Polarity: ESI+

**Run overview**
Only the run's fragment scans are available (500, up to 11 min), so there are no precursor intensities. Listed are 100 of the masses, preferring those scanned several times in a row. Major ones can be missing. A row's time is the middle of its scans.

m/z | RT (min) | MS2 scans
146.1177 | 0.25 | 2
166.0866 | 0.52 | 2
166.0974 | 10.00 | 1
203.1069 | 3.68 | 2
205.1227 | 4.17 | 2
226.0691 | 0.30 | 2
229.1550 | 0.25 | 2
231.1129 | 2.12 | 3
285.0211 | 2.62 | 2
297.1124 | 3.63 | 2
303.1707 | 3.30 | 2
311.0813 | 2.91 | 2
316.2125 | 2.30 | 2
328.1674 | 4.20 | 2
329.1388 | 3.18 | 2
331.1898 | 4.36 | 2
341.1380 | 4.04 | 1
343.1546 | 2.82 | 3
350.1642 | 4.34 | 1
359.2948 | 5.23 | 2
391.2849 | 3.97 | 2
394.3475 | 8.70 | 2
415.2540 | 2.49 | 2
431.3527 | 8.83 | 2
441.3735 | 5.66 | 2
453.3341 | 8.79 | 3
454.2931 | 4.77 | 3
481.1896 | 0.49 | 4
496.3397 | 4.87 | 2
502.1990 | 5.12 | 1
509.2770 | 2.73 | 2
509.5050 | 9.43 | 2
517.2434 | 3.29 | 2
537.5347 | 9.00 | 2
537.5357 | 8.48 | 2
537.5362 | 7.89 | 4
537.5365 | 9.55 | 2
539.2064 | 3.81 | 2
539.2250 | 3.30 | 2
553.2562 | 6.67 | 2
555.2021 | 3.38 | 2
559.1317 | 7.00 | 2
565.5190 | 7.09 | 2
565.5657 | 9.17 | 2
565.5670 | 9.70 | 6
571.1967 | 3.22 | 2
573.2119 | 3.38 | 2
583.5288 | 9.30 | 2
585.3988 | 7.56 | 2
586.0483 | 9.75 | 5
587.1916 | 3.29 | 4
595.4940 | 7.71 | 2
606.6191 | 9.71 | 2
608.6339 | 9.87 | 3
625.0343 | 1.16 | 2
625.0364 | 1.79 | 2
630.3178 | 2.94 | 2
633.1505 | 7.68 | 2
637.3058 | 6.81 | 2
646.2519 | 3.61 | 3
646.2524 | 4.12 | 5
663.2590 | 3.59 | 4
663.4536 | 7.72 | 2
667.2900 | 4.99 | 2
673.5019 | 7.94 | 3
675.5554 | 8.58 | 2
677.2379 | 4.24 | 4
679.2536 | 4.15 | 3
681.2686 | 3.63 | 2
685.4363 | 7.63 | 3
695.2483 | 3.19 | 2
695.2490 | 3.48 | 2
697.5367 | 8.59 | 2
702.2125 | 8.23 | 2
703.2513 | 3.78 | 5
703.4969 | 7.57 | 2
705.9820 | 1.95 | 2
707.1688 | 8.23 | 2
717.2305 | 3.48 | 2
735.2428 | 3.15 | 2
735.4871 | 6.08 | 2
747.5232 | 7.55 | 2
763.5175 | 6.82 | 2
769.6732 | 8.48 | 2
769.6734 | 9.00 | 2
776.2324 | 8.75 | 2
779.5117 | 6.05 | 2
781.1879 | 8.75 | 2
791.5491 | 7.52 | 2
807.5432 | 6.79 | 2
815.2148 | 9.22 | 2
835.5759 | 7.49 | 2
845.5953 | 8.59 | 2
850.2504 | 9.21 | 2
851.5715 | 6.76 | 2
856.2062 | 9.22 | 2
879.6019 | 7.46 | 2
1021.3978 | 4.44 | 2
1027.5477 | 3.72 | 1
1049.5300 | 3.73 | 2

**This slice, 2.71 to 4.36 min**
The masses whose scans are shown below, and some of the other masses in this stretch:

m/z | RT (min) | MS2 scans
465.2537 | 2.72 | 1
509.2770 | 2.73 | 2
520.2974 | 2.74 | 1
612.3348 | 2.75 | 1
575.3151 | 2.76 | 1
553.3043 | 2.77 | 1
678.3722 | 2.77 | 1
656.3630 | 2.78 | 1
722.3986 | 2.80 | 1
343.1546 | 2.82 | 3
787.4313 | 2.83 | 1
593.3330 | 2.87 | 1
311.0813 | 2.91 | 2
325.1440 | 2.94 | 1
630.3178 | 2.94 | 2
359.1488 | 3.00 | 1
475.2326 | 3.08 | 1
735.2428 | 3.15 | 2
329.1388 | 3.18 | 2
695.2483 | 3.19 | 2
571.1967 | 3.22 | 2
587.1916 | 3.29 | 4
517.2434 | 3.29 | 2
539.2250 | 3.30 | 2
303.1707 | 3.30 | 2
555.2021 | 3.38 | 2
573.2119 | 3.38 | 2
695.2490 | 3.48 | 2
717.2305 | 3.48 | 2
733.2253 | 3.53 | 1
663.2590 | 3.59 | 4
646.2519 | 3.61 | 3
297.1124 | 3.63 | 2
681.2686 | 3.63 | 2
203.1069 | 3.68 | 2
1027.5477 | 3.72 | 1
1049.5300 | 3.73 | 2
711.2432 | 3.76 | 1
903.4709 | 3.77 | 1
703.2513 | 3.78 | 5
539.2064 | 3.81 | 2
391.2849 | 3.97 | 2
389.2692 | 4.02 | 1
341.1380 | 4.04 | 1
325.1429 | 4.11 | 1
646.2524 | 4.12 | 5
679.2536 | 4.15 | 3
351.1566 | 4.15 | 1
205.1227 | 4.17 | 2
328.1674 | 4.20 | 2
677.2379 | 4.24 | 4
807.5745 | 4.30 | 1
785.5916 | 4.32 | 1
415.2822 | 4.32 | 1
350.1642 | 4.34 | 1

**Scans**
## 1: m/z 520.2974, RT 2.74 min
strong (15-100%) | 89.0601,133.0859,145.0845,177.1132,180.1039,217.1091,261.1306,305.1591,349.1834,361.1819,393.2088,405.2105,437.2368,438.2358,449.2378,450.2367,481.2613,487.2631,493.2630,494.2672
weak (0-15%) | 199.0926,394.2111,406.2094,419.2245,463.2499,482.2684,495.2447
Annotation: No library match. No confident formula. Low-mass fragments fit 133.0859 C6H13O3+, 89.0601 C4H9O2+. Often a marker: 133.0859 (polyethylene glycol unit), 89.0601 (polyethylene glycol unit); isomers are possible.

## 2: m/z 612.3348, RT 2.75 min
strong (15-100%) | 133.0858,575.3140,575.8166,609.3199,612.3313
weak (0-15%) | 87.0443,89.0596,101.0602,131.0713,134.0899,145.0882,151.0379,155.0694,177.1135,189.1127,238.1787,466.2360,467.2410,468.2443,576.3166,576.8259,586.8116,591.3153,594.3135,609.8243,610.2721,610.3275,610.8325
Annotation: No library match. No confident formula. Low-mass fragments fit 133.0858 C6H13O3+, 101.0602 C5H9O2+, 89.0596 C4H9O2+, 87.0443 C4H7O2+. Often a marker: 133.0858 (polyethylene glycol unit), 89.0596 (polyethylene glycol unit); isomers are possible.

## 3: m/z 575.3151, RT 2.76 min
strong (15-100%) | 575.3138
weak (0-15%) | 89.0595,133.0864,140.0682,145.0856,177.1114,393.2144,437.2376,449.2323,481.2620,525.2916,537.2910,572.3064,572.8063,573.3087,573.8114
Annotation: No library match. No confident formula. Low-mass fragments fit 133.0864 C6H13O3+, 89.0595 C4H9O2+. Often a marker: 133.0864 (polyethylene glycol unit), 89.0595 (polyethylene glycol unit); isomers are possible.

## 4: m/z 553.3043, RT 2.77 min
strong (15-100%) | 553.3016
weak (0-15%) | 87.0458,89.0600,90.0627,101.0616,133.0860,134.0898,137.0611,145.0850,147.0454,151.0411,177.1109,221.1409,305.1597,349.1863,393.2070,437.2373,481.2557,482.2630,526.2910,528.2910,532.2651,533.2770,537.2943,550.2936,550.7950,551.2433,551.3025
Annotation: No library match. No confident formula. Low-mass fragments fit 133.0860 C6H13O3+, 89.0600 C4H9O2+. Often a marker: 133.0860 (polyethylene glycol unit), 89.0600 (polyethylene glycol unit); isomers are possible.

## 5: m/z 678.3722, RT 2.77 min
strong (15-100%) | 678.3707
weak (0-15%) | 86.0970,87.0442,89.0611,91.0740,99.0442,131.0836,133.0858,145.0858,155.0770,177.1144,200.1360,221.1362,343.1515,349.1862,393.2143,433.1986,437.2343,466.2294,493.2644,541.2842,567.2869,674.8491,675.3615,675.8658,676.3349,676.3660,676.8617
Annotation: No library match. No confident formula. Low-mass fragments fit 99.0442 C5H7O2+, 87.0442 C4H7O2+, 86.0970 C5H12N+.

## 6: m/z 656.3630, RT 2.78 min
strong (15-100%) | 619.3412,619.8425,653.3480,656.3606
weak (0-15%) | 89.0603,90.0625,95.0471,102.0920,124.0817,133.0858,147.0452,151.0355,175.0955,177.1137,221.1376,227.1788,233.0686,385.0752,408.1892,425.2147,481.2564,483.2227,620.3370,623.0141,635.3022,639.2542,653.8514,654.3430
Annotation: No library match. No confident formula. Low-mass fragments fit 102.0920 C5H12NO+, 89.0603 C4H9O2+. Often a marker: 89.0603 (polyethylene glycol unit); isomers are possible.

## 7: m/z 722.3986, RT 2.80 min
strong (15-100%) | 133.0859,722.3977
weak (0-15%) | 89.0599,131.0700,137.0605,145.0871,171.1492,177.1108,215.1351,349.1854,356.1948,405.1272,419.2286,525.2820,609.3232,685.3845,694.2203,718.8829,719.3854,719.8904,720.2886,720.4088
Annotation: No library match. No confident formula. Low-mass fragments fit 137.0605 C8H9O2+, 133.0859 C6H13O3+, 89.0599 C4H9O2+. Often a marker: 133.0859 (polyethylene glycol unit), 89.0599 (polyethylene glycol unit); isomers are possible.

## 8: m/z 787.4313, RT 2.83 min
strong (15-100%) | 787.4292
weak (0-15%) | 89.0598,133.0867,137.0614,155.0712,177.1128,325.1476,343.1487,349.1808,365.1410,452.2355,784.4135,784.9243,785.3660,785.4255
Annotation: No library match. No confident formula. Low-mass fragments fit 155.0712 C8H11O3+, 133.0867 C6H13O3+, 89.0598 C4H9O2+. Often a marker: 133.0867 (polyethylene glycol unit), 89.0598 (polyethylene glycol unit); isomers are possible.

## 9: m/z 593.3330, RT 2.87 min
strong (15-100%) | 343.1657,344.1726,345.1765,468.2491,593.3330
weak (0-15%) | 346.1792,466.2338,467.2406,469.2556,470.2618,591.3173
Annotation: C33H45N4O6+; most likely C33H44N4O6 as [M+H]+. No structure assigned. Confidence 0.73.
Peak assignments: 343.1657: C19H23N2O4+; 344.1726: C19H24N2O4+•; 466.2338: C26H32N3O5+; 468.2491: C26H34N3O5+; 593.3330: C33H45N4O6+ (precursor)
Chance of each structure for C33H44N4O6 [M+H]+: 16% CCC1=C(C)C(Cc2[nH]c(C=C3N=C(CC4NC(=O)C(C)C4CC)C(C)=C3CCC(=O)O)c(CCC(=O)O)c2C)NC1=O (in silico); 84% something else

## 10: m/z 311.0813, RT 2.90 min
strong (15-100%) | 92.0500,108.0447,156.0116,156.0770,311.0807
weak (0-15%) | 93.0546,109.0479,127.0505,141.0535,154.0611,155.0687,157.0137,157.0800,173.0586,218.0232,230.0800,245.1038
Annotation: Likely Sulfadimethoxine, COc1cc(NS(=O)(=O)c2ccc(N)cc2)nc(OC)n1 (C12H14N4O4S, [M+H]+). Confidence 0.79. Likely class: Benzene and substituted derivatives.
Peak assignments: 92.0500: C6H6N+ from *c1ccc(N)cc1; 108.0447: C6H6NO+; 154.0611: C6H8N3O2+ from *Nc1cc(OC)nc(OC)n1; 156.0116: C6H6NO2S+ from *S(=O)(=O)c1ccc(N)cc1; 156.0770: C6H10N3O2+ from *Nc1cc(OC)nc(OC)n1; 218.0232: C6H8N3O4S+ from *S(=O)(=O)Nc1cc(OC)nc(OC)n1; 245.1038: C12H13N4O2+ (H2O2S lost); 311.0807: C12H15N4O4S+ (precursor)
Chance of each structure for C12H14N4O4S [M+H]+: 79% Sulfadimethoxine, COc1cc(NS(=O)(=O)c2ccc(N)cc2)nc(OC)n1; 9% sulphamoprine, COc1cc(OC)nc(NS(=O)(=O)c2ccc(N)cc2)n1; 5% Sulfadoxine, COc1ncnc(NS(=O)(=O)c2ccc(N)cc2)c1OC; 7% something else

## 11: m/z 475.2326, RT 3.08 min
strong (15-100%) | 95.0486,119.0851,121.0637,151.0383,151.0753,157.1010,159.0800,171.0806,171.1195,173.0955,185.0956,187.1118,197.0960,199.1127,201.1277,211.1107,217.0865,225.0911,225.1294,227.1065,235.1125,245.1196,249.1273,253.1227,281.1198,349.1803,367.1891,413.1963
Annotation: Tentative composition C26H35O8+. Confidence 0.84.
Peak assignments: 95.0486: C6H7O+; 119.0851: C9H11+; 151.0383: C8H7O3+; 151.0753: C9H11O2+; 157.1010: C12H13+; 159.0800: C11H11O+; 171.0806: C12H11O+; 173.0955: C12H13O+; 185.0956: C13H13O+; 187.1118: C13H15O+; 197.0960: C14H13O+; 199.1127: C14H15O+; 201.1277: C14H17O+; 217.0865: C13H13O3+; 225.0911: C15H13O2+; 227.1065: C15H15O2+; 235.1125: C17H15O+; 249.1273: C18H17O+; 253.1227: C17H17O2+; 349.1803: C23H25O3+; 413.1963: C24H29O6+ (C2H6O2 lost)

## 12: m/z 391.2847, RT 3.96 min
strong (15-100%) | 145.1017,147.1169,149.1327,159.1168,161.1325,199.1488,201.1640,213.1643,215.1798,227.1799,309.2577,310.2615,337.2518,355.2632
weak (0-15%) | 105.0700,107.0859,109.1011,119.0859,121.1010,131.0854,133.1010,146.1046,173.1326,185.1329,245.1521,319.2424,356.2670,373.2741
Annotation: 12-Ketolithocholic acid, C24H38O4, [M+H]+, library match (level 2). SMILES CC12CCC(O)CC1CCC1C2CC(=O)C2(C)C(C(C)CCC(=O)O)CCC12.
Peak assignments: 105.0700: C8H9+; 107.0859: C8H11+; 109.1011: C8H13+; 119.0859: C9H11+; 121.1010: C9H13+; 131.0854: C10H11+; 133.1010: C10H13+; 145.1017: C11H13+; 147.1169: C11H15+; 149.1327: C11H17+; 159.1168: C12H15+; 161.1325: C12H17+; 173.1326: C13H17+; 185.1329: C14H17+; 199.1488: C15H19+; 201.1640: C15H21+; 213.1643: C16H21+; 215.1798: C16H23+; 227.1799: C17H23+; 309.2577: C23H33+; 319.2424: C24H31+; 337.2518: C24H33O+ (3 H2O lost); 355.2632: C24H35O2+ (2 H2O lost); 373.2741: C24H37O3+ (H2O lost)

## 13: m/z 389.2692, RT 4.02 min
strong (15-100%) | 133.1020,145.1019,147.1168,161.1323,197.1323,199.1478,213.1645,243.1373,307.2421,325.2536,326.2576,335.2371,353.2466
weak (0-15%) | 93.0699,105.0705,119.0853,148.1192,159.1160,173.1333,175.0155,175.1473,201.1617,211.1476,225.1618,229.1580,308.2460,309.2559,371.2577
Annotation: Composition C24H37O4+; not identified further. Confidence 1.00. Likely class: Steroids and steroid derivatives.
Peak assignments: 93.0699: C7H9+; 105.0705: C8H9+; 119.0853: C9H11+; 133.1020: C10H13+; 145.1019: C11H13+; 147.1168: C11H15+; 161.1323: C12H17+; 173.1333: C13H17+; 197.1323: C15H17+; 199.1478: C15H19+; 211.1476: C16H19+; 213.1645: C16H21+; 243.1373: C16H19O2+; 307.2421: C23H31+; 325.2536: C23H33O+ (CH2O2 + H2O lost); 335.2371: C24H31O+ (3 H2O lost); 353.2466: C24H33O2+ (2 H2O lost); 371.2577: C24H35O3+ (H2O lost)

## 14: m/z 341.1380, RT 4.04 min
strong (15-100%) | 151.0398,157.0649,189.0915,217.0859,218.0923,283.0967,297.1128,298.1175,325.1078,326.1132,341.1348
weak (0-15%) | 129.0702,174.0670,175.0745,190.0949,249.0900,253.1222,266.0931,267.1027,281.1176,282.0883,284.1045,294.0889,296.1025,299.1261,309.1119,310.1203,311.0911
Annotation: Formula C20H20O5, ion [M+H]+. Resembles alpha-guaiaconic acid (COc1cc(-c2oc(-c3ccc(O)c(OC)c3)c(C)c2C)ccc1O) but not peak for peak; possibly an isomer.
Peak assignments: 129.0702: C10H9+; 151.0398: C8H7O3+; 157.0649: C11H9O+; 174.0670: C11H10O2+•; 189.0915: C12H13O2+; 217.0859: C13H13O3+; 253.1222: C17H17O2+ (C3H4O3 lost); 267.1027: C17H15O3+ (C3H6O2 lost); 281.1176: C18H17O3+ (C2H4O2 lost); 282.0883: C17H14O4+•; 283.0967: C17H15O4+ (C3H6O lost); 297.1128: C18H17O4+ (C2H4O lost); 309.1119: C19H17O4+ (CH4O lost); 310.1203: C19H18O4+•; 311.0911: C18H15O5+ (C2H6 lost); 325.1078: C19H17O5+ (CH4 lost); 341.1348: C20H21O5+ (precursor)

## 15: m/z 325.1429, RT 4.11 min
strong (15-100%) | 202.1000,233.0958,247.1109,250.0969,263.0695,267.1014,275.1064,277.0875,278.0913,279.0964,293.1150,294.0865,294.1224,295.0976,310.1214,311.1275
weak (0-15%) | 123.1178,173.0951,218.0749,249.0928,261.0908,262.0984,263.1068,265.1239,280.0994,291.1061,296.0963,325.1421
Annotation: Composition C20H21O4+; not identified further. Confidence 0.99.
Peak assignments: 123.1178: C9H15+; 202.1000: C13H14O2+•; 233.0958: C17H13O+ (C3H8O3 lost); 261.0908: C18H13O2+; 263.0695: C17H11O3+; 263.1068: C18H15O2+ (C2H6O2 lost); 267.1014: C17H15O3+ (C3H6O lost); 275.1064: C19H15O2+; 277.0875: C18H13O3+; 295.0976: C18H15O4+ (C2H6 lost); 310.1214: C19H18O4+•; 325.1421: C20H21O4+ (precursor)
Chance of each structure for C20H20O4 [M+H]+: 30% COc1cc(-c2c(C)c(C)cc3cc(OC)c(O)cc23)ccc1O; 70% something else

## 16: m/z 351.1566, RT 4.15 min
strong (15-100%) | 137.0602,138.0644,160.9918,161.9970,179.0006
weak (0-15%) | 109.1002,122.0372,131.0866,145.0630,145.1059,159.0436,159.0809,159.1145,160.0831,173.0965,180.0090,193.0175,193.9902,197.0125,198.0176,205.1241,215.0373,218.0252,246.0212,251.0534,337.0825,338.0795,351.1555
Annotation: C20H24NaO4+; most likely C20H24O4 as [M+Na]+. No structure assigned. Confidence 0.92.
Peak assignments: 137.0602: C8H9O2+; 159.0809: C11H11O+; 351.1555: C20H24NaO4+ (precursor)
Chance of each structure for C20H24O4 [M+Na]+: 16% Guaiacin, COc1cc(C2c3cc(O)c(OC)cc3CC(C)C2C)ccc1O; 5% Dihydrodehydrodiisoeugenol, CCCc1cc(OC)c2c(c1)C(C)C(c1ccc(O)c(OC)c1)O2; 79% something else

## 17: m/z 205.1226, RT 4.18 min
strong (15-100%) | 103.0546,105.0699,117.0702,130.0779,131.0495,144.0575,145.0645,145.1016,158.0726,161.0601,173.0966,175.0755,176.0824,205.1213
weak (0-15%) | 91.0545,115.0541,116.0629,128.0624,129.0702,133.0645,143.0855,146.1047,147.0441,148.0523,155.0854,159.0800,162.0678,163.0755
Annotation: Composition C13H17O2+; not identified further. Confidence 0.98.
Peak assignments: 91.0545: C7H7+; 103.0546: C8H7+; 105.0699: C8H9+; 115.0541: C9H7+ (C4H10O2 lost); 116.0629: C9H8+•; 117.0702: C9H9+ (C4H8O2 lost); 129.0702: C10H9+ (C3H8O2 lost); 130.0779: C10H10+•; 131.0495: C9H7O+ (C4H10O lost); 133.0645: C9H9O+ (C4H8O lost); 143.0855: C11H11+ (C2H6O2 lost); 144.0575: C10H8O+•; 145.0645: C10H9O+ (C3H8O lost); 145.1016: C11H13+ (C2H4O2 lost); 147.0441: C9H7O2+ (C4H10 lost); 148.0523: C9H8O2+•; 155.0854: C12H11+; 158.0726: C11H10O+•; 159.0800: C11H11O+ (C2H6O lost); 161.0601: C10H9O2+ (C3H8 lost); 162.0678: C10H10O2+•; 163.0755: C10H11O2+ (C3H6 lost); 173.0966: C12H13O+ (CH4O lost); 175.0755: C11H11O2+ (C2H6 lost); 205.1213: C13H17O2+ (precursor)

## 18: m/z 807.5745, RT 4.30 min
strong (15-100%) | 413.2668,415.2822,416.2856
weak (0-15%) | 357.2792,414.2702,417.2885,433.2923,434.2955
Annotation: Composition C48H80NaO8+; not identified further. Confidence 1.00. Likely class: Steroids and steroid derivatives.
Peak assignments: 357.2792: C24H37O2+; 413.2668: C24H38NaO4+; 415.2822: C24H40NaO4+; 433.2923: C24H42NaO5+

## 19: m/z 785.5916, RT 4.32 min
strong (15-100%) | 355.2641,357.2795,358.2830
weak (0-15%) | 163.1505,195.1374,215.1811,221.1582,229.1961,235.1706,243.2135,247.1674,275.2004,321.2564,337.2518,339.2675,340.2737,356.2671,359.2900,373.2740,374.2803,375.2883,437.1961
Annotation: Composition C48H81O8+; not identified further. Confidence 1.00.
Peak assignments: 195.1374: C12H19O2+; 337.2518: C24H33O+; 339.2675: C24H35O+; 355.2641: C24H35O2+; 357.2795: C24H37O2+; 373.2740: C24H37O3+

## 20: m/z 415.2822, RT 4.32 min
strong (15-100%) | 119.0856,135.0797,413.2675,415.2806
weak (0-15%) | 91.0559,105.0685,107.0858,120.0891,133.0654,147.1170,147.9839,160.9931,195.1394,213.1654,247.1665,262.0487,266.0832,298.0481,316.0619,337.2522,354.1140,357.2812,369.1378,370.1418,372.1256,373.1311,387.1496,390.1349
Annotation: Tentatively Deoxycholic acid, CC(CCC(=O)O)C1CCC2C3CCC4CC(O)CCC4(C)C3CC(O)C12C or a related isomer (C24H40O4, [M+Na]+). Confidence 0.64.
Peak assignments: 107.0858: C8H11+; 119.0856: C9H11+; 133.0654: C9H9O+; 135.0797: C9H11O+; 415.2806: C24H40NaO4+ (precursor)
Chance of each structure for C24H40O4 [M+Na]+: 12% Deoxycholic acid, CC(CCC(=O)O)C1CCC2C3CCC4CC(O)CCC4(C)C3CC(O)C12C; 11% CC(CCC(=O)O)C1CCC2C3CCC4CC(O)CCC4(C)C3C(O)CC12C; 9% Isodeoxycholic acid, CC(CCC(=O)O)C1CCC2C3C(O)CC4CCCCC4(C)C3CC(O)C12C; 5% Avideoxycholic acid, CC(CCC(=O)O)C1C(O)CC2C3CCC4CC(O)CCC4(C)C3CCC21C; 5% ChenoDeoxyCholic acid, CC(CCC(=O)O)C1CCC2C3C(O)CC4CC(O)CCC4(C)C3CCC12C; 58% something else

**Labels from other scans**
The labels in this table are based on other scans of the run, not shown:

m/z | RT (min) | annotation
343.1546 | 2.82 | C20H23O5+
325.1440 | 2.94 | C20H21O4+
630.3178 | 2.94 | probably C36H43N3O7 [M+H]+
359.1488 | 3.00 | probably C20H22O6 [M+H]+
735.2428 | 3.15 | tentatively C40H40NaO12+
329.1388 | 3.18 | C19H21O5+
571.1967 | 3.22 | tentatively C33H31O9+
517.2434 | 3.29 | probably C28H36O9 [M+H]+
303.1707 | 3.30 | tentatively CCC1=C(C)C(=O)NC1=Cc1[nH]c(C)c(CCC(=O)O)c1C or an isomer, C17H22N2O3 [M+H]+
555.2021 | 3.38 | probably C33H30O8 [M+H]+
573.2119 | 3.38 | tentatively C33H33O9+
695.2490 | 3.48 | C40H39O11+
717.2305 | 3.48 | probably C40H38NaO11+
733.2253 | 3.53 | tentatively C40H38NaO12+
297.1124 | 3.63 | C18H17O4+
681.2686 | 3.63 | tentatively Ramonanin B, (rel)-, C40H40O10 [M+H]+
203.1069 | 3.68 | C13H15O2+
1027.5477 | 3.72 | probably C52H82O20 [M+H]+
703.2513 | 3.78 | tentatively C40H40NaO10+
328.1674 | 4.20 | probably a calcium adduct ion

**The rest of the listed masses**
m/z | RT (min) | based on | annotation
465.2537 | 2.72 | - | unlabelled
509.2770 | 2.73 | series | likely a PEG-type polymer or detergent, one of a series 44.026 Da apart in neutral mass
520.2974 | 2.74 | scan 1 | unlabelled
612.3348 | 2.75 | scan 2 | unlabelled
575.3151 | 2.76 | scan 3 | unlabelled
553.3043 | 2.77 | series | likely a PEG-type polymer or detergent, one of a series 44.026 Da apart in neutral mass
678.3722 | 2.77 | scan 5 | unlabelled
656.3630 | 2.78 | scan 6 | unlabelled
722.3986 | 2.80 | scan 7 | unlabelled
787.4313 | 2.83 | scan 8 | unlabelled
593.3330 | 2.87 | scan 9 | probably C33H44N4O6 [M+H]+
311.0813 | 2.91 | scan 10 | likely Sulfadimethoxine, C12H14N4O4S [M+H]+, often an added standard
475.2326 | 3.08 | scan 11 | tentatively C26H35O8+
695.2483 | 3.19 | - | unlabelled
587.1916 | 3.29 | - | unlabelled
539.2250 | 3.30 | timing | probably [M+Na]+ of the molecule that gives 517.2434 (C28H36O9)
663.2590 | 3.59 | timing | probably [M+H-H2O]+ of the molecule that gives 681.2686 (tentatively Ramonanin B, (rel)-)
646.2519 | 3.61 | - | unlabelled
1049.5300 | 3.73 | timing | probably [M+Na]+ of the molecule that gives 1027.5477 (C52H82O20)
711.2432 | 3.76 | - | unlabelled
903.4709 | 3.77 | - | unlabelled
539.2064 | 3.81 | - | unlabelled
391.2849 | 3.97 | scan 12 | putatively 12-Ketolithocholic acid, C24H38O4 [M+H]+
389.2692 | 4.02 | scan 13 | C24H37O4+
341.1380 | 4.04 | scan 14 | tentatively alpha-guaiaconic acid or an isomer, C20H20O5 [M+H]+
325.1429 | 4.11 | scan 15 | C20H21O4+
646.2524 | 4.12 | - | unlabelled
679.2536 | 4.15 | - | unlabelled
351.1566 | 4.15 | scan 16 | probably C20H24O4 [M+Na]+
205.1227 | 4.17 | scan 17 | C13H17O2+
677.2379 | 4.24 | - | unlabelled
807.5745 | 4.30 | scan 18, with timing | probably [2M+Na]+ of the molecule that gives 415.2822 (tentatively Deoxycholic acid or an isomer)
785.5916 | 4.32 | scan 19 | C48H81O8+
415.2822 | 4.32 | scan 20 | tentatively Deoxycholic acid or an isomer, C24H40O4 [M+Na]+
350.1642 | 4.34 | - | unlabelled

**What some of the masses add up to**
- At 3.29 min, 2 masses probably come from one molecule, C28H36O9: 517.2434 [M+H]+ and 539.2250 [M+Na]+.
- At 3.63 min, 2 masses probably come from one molecule, tentatively Ramonanin B, (rel)- (C40H40O10): 681.2686 [M+H]+ and 663.2590 [M+H-H2O]+.
- At 3.72 min, 2 masses probably come from one molecule, C52H82O20: 1027.5477 [M+H]+ and 1049.5300 [M+Na]+.
- At 4.32 min, 2 masses probably come from one molecule, tentatively Deoxycholic acid or an isomer (C24H40O4): 415.2822 [M+Na]+ and 807.5745 [2M+Na]+.